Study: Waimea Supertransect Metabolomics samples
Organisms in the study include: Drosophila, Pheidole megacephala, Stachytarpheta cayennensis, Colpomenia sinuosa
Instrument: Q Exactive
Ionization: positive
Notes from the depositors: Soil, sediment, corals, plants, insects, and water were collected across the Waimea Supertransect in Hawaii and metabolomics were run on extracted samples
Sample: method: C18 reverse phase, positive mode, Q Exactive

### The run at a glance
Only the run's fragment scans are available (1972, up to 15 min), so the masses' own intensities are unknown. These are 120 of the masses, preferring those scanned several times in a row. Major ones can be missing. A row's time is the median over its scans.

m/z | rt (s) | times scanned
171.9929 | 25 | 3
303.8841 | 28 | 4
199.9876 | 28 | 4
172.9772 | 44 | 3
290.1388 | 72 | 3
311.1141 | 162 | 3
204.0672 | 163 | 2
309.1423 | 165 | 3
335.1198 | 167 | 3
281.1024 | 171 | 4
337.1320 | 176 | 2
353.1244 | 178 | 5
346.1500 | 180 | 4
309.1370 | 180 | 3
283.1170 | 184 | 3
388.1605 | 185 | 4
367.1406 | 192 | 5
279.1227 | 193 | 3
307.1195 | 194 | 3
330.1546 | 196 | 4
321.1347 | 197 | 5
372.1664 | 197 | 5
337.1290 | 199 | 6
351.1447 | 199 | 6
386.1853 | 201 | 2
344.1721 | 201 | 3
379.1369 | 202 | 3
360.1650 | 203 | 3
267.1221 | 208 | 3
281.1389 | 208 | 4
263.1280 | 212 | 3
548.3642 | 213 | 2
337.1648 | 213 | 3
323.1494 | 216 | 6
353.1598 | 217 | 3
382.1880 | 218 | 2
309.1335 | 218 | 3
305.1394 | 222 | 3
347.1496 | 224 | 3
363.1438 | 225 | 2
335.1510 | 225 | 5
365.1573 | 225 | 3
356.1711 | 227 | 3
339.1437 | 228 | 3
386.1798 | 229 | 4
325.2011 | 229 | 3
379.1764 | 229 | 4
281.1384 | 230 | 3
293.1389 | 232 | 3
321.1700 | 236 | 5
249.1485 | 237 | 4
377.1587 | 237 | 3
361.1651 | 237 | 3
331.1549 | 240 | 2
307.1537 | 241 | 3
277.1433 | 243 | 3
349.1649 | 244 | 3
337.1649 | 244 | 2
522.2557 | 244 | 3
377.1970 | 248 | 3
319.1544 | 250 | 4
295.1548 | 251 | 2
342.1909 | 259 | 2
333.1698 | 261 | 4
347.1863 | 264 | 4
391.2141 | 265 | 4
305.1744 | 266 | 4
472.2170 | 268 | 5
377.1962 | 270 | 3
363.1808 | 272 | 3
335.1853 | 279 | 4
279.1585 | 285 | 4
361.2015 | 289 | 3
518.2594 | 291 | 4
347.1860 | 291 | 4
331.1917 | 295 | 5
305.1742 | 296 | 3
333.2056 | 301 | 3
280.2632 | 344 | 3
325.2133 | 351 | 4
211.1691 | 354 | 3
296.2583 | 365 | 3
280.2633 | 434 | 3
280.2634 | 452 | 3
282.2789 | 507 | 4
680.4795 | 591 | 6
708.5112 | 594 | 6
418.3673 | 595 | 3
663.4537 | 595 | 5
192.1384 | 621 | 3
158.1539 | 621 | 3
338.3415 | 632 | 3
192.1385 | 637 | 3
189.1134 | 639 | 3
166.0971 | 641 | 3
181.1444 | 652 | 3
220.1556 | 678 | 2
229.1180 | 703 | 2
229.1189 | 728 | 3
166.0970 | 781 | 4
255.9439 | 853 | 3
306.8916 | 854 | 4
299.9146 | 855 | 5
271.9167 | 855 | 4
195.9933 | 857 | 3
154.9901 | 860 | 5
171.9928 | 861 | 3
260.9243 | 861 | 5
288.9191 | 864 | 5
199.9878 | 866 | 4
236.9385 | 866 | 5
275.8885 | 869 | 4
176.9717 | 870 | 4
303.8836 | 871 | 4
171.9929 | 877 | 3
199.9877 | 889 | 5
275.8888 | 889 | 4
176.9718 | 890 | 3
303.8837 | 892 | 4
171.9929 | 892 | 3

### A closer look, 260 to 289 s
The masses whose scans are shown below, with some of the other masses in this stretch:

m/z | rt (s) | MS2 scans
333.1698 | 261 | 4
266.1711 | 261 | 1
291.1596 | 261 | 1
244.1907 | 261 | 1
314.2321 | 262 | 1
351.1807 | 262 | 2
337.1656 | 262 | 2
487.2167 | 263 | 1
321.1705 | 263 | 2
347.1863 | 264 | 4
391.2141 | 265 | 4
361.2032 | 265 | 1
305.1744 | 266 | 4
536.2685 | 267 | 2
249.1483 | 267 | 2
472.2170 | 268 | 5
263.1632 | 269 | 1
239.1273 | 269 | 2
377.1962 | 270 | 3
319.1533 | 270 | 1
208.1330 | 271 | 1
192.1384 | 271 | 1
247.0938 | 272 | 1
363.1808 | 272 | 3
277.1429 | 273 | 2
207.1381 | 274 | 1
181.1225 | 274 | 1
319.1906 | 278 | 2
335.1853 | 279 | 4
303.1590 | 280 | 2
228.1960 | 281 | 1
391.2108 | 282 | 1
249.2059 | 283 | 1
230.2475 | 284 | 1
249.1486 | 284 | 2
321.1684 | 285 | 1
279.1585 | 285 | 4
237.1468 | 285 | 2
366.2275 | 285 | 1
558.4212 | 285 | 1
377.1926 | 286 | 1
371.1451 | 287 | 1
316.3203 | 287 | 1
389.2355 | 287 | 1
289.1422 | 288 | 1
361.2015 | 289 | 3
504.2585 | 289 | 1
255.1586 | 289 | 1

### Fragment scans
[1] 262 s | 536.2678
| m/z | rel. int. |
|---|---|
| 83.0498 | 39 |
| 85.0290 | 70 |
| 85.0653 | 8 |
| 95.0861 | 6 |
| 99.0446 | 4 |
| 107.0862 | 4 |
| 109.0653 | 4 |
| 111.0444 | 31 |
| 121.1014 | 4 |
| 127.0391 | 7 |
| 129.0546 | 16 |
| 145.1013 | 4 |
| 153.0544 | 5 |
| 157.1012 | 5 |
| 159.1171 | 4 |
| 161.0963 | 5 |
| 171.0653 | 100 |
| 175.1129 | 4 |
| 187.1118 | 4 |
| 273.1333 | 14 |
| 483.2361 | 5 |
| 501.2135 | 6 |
Likely formula C24H38O12 ([M+NH4]+, ion C24H42NO12+). Confidence 0.94.

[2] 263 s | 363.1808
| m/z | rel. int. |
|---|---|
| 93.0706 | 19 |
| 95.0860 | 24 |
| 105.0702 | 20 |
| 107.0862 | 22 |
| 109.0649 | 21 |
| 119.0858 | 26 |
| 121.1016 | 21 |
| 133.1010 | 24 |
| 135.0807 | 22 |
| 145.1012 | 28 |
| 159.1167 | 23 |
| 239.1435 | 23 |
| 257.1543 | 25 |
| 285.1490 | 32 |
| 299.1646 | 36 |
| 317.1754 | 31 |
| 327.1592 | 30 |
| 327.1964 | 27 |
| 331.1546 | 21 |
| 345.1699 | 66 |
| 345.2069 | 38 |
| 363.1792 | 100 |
Likely formula C20H26O6 ([M+H]+, ion C20H27O6+). Confidence 0.72.

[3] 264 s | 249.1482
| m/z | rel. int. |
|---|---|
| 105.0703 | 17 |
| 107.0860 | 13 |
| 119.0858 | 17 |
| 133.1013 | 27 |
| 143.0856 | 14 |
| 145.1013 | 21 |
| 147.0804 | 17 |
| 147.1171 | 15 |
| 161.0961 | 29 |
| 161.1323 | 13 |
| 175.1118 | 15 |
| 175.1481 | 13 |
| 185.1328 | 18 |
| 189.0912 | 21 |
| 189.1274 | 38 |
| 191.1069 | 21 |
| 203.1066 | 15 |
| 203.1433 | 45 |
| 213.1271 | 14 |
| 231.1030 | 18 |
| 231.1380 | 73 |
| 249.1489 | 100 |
Composition C15H21O3+; not identified further. Confidence 1.00. Class: Prenol lipids.

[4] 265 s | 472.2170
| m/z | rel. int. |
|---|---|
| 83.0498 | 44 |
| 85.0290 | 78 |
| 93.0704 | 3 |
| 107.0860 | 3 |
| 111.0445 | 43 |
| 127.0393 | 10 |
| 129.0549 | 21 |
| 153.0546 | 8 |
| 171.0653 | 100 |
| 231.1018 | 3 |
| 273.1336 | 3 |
Ion formula probably C22H34NO10+. A better scan would help confirm this. Confidence 0.73.

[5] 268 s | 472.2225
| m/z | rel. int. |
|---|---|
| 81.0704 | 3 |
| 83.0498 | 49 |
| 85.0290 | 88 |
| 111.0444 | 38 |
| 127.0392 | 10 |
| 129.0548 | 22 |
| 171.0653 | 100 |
Ranked ion formulas (unconfirmed): C28H30N3O4+, score 0.18. Low-mass fragments fit 85.0290 C4H5O2+, 83.0498 C5H7O+.

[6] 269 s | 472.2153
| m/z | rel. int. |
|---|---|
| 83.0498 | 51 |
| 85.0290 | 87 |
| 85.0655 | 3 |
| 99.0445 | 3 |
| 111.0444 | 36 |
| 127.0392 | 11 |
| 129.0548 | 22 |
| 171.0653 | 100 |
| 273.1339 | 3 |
Ion formula probably C22H34NO10+. A better scan would help confirm this. Confidence 0.62.

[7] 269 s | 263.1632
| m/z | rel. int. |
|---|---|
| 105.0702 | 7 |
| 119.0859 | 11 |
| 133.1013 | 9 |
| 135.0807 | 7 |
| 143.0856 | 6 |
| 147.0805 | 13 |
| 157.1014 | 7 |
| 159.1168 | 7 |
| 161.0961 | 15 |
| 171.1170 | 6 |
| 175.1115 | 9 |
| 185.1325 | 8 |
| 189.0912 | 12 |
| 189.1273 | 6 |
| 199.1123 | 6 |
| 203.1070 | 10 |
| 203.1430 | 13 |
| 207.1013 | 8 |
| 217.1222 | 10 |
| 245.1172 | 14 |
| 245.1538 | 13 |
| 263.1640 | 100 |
Composition C16H23O3+; not identified further. Confidence 1.00.

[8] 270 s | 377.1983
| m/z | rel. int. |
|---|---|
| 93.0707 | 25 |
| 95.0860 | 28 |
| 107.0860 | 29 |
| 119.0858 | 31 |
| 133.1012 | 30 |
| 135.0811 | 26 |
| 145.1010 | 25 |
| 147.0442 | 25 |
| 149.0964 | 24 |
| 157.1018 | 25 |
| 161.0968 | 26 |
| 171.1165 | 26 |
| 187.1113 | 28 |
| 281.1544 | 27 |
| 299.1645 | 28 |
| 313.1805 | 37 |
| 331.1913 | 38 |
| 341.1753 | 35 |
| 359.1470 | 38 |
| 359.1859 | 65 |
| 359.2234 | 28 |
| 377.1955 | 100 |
Likely formula C21H28O6 ([M+H]+, ion C21H29O6+). Confidence 0.87. Class: Prenol lipids.

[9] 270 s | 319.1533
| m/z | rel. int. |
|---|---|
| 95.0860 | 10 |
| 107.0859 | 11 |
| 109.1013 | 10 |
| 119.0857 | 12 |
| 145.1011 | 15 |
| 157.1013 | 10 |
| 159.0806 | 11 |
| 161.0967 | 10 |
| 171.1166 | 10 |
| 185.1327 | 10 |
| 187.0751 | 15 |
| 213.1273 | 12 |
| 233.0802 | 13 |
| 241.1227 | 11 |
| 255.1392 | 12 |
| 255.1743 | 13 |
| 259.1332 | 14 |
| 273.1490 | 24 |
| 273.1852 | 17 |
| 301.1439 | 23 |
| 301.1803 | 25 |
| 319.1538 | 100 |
Composition C18H23O5+; not identified further. Confidence 1.00.

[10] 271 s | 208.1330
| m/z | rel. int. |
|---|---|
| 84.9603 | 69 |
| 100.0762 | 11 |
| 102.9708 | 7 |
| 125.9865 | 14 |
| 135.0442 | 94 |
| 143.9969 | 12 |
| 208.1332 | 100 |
Fragments: 135.0442 C8H7O2+, 100.0762 C5H10NO+. Composition C12H18NO2+; not identified further. Confidence 1.00. Class: Benzene and substituted derivatives.

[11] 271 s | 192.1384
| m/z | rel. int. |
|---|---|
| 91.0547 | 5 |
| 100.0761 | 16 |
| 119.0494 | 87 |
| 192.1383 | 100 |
Assigned ions: 119.0494 C8H7O+, 100.0761 C5H10NO+, 91.0547 C7H7+. [M+H]+ of C12H17NO: DEET, CCN(CC)C(=O)c1cccc(C)c1. Confidence 0.94. Class: Benzene and substituted derivatives.
Chance of each structure for C12H17NO [M+H]+: 94% DEET, CCN(CC)C(=O)c1cccc(C)c1; 6% none of these

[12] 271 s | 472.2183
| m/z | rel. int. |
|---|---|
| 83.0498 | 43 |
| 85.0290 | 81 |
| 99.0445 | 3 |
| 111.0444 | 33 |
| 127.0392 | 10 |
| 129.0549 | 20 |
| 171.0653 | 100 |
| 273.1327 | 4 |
Likely formula C22H30O10 ([M+NH4]+, ion C22H34NO10+). A better scan would help confirm this. Confidence 0.73.

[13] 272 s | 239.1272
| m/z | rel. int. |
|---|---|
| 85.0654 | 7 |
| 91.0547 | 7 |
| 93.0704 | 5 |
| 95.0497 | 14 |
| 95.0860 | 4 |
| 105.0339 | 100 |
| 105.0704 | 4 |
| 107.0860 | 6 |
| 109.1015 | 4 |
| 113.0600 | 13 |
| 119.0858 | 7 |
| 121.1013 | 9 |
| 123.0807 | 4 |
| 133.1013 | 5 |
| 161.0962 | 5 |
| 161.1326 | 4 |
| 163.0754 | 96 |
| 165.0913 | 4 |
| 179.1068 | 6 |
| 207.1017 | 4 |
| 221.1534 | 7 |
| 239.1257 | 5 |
Likely formula C13H18O4 ([M+H]+, ion C13H19O4+). Confidence 0.96. Class: Benzene and substituted derivatives.

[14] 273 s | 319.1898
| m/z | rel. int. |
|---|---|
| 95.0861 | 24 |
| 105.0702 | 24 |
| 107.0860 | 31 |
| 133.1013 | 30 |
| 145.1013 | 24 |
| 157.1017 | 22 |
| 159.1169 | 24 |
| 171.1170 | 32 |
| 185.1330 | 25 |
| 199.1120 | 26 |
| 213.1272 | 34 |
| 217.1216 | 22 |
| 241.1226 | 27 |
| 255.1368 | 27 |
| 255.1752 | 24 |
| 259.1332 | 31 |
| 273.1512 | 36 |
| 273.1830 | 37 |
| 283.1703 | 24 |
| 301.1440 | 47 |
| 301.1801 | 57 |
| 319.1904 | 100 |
Composition C19H27O4+; not identified further. Confidence 1.00.

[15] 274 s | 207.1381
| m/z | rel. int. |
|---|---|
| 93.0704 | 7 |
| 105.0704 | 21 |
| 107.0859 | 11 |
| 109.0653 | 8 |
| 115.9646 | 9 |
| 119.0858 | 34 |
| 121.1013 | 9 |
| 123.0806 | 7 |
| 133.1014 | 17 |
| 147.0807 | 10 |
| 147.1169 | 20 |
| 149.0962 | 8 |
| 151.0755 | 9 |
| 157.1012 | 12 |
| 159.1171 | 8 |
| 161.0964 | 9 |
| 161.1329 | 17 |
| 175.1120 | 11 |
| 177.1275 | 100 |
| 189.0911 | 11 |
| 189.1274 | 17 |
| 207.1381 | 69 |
Fragments: 189.1274 C13H17O+, 177.1275 C12H17O+, 147.1169 C11H15+, 133.1014 C10H13+, 119.0858 C9H11+, 105.0704 C8H9+. Composition C13H19O2+; not identified further. Confidence 0.99.

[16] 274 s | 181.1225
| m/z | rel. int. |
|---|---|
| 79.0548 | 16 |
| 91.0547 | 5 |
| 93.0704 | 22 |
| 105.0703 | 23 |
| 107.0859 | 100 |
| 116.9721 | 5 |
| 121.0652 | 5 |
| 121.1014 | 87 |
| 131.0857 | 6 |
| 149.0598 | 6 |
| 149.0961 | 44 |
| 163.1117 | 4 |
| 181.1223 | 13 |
Composition C11H17O2+; not identified further. Confidence 1.00.

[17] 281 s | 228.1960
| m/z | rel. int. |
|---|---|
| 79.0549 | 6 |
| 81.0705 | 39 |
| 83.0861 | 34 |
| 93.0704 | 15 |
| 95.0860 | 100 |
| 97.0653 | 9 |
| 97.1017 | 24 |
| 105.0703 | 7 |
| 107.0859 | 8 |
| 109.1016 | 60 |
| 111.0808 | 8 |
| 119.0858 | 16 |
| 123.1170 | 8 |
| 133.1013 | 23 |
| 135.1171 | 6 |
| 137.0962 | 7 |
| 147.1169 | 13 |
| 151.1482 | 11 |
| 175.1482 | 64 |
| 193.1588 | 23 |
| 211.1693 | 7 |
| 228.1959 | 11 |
Assigned product ions: 175.1482 C13H19+, 95.0860 C7H11+. Composition C13H26NO2+; not identified further. Confidence 1.00. Class: Fatty Acyls.

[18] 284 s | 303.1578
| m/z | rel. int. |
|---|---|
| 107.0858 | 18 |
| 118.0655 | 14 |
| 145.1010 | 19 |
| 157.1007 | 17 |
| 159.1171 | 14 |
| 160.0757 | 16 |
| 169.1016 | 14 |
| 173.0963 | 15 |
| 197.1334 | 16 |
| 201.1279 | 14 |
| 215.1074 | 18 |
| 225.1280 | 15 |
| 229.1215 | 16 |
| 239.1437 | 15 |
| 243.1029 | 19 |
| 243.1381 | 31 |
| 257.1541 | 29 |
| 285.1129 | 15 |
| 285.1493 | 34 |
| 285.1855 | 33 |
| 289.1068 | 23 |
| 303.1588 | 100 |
Peaks explained: 285.1493 C18H21O3+, 243.1381 C16H19O2+. Composition C18H23O4+; not identified further. Confidence 1.00.

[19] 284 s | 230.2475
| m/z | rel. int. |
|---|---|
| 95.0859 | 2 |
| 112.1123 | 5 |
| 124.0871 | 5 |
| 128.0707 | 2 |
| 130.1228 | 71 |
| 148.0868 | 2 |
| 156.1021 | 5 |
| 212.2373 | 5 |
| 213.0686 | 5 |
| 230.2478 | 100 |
Assigned product ions: 212.2373 C14H30N+, 130.1228 C7H16NO+, 112.1123 C7H14N+. Likely formula C14H31NO ([M+H]+, ion C14H32NO+). Confidence 0.92.

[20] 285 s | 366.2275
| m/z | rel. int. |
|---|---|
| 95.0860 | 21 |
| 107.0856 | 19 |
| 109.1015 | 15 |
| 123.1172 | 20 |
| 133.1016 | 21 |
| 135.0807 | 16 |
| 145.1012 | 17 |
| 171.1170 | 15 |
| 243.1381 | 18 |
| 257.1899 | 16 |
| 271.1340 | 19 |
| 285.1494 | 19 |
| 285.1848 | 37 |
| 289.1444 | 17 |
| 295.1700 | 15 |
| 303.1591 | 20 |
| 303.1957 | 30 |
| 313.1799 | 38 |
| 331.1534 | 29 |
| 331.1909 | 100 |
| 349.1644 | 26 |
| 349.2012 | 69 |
Likely formula C20H28O5 ([M+NH4]+, ion C20H32NO5+). Confidence 0.96.

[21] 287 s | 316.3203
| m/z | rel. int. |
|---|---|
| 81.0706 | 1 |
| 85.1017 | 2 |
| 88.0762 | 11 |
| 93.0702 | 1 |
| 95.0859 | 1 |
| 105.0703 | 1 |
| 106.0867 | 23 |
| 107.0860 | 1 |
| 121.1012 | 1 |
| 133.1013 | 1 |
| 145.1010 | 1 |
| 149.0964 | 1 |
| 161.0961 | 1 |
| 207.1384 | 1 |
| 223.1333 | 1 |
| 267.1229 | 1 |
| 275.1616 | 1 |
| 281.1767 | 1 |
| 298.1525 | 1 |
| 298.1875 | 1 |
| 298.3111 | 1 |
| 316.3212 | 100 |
Composition C19H42NO2+; not identified further. Confidence 1.00.

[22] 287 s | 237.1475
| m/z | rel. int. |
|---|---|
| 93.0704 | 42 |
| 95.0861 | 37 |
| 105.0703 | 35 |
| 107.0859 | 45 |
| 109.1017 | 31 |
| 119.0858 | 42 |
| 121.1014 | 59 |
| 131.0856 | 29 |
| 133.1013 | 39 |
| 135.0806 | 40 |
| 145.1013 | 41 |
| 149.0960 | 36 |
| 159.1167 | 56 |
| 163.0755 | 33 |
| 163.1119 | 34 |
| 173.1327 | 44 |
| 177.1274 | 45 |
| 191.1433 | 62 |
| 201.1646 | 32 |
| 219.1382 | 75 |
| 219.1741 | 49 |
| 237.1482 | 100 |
Likely formula C14H20O3 ([M+H]+, ion C14H21O3+). A better scan would help confirm this. Confidence 0.77.
Chance of each structure for C14H20O3 [M+H]+: 16% CC(=O)C=C(C)C12OOC(C=C1C)CC2(C)C; 4% foedanolide, CCCCC1C(=O)C(C)=C(C)C12CCC(=O)O2; 80% none of these

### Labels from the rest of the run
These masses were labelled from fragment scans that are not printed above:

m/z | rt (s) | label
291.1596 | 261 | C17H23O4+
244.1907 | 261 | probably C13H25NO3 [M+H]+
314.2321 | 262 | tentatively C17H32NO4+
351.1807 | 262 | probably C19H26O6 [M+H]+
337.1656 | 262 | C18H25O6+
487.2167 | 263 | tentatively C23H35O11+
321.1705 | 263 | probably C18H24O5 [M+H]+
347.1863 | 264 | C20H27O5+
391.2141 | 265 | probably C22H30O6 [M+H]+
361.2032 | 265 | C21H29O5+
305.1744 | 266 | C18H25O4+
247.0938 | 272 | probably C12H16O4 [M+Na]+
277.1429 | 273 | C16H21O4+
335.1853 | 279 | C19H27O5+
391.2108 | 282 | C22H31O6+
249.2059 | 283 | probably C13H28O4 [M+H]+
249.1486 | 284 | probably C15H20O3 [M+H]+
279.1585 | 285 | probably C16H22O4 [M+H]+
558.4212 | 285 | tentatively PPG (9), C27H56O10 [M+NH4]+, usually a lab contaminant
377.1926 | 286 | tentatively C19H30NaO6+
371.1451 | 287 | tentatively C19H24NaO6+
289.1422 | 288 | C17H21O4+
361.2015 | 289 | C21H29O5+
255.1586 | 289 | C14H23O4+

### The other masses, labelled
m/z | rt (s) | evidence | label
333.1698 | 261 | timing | probably [M+H-H2O]+ of the molecule that gives 351.1807 (C19H26O6)
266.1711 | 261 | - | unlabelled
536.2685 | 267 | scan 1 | probably C24H38O12 [M+NH4]+
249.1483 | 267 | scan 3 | C15H21O3+
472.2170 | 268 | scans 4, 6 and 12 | probably C22H30O10 [M+NH4]+
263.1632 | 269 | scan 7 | C16H23O3+
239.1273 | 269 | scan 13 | probably C13H18O4 [M+H]+
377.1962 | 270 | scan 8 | probably C21H28O6 [M+H]+
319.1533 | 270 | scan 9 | C18H23O5+
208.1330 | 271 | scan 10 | C12H18NO2+
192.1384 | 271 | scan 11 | DEET, C12H17NO [M+H]+
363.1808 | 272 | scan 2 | probably C20H26O6 [M+H]+
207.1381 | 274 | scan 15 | C13H19O2+
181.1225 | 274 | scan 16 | C11H17O2+
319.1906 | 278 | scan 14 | C19H27O4+
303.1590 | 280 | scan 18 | C18H23O4+
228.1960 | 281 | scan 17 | C13H26NO2+
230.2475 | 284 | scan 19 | probably C14H31NO [M+H]+
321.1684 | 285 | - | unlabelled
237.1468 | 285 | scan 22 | probably C14H20O3 [M+H]+
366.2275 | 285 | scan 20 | probably C20H28O5 [M+NH4]+
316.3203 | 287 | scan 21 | C19H42NO2+
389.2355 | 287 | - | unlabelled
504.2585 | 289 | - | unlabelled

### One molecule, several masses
- At 262 s, 2 masses probably come from one molecule, C19H26O6: 351.1807 [M+H]+ and 333.1698 [M+H-H2O]+.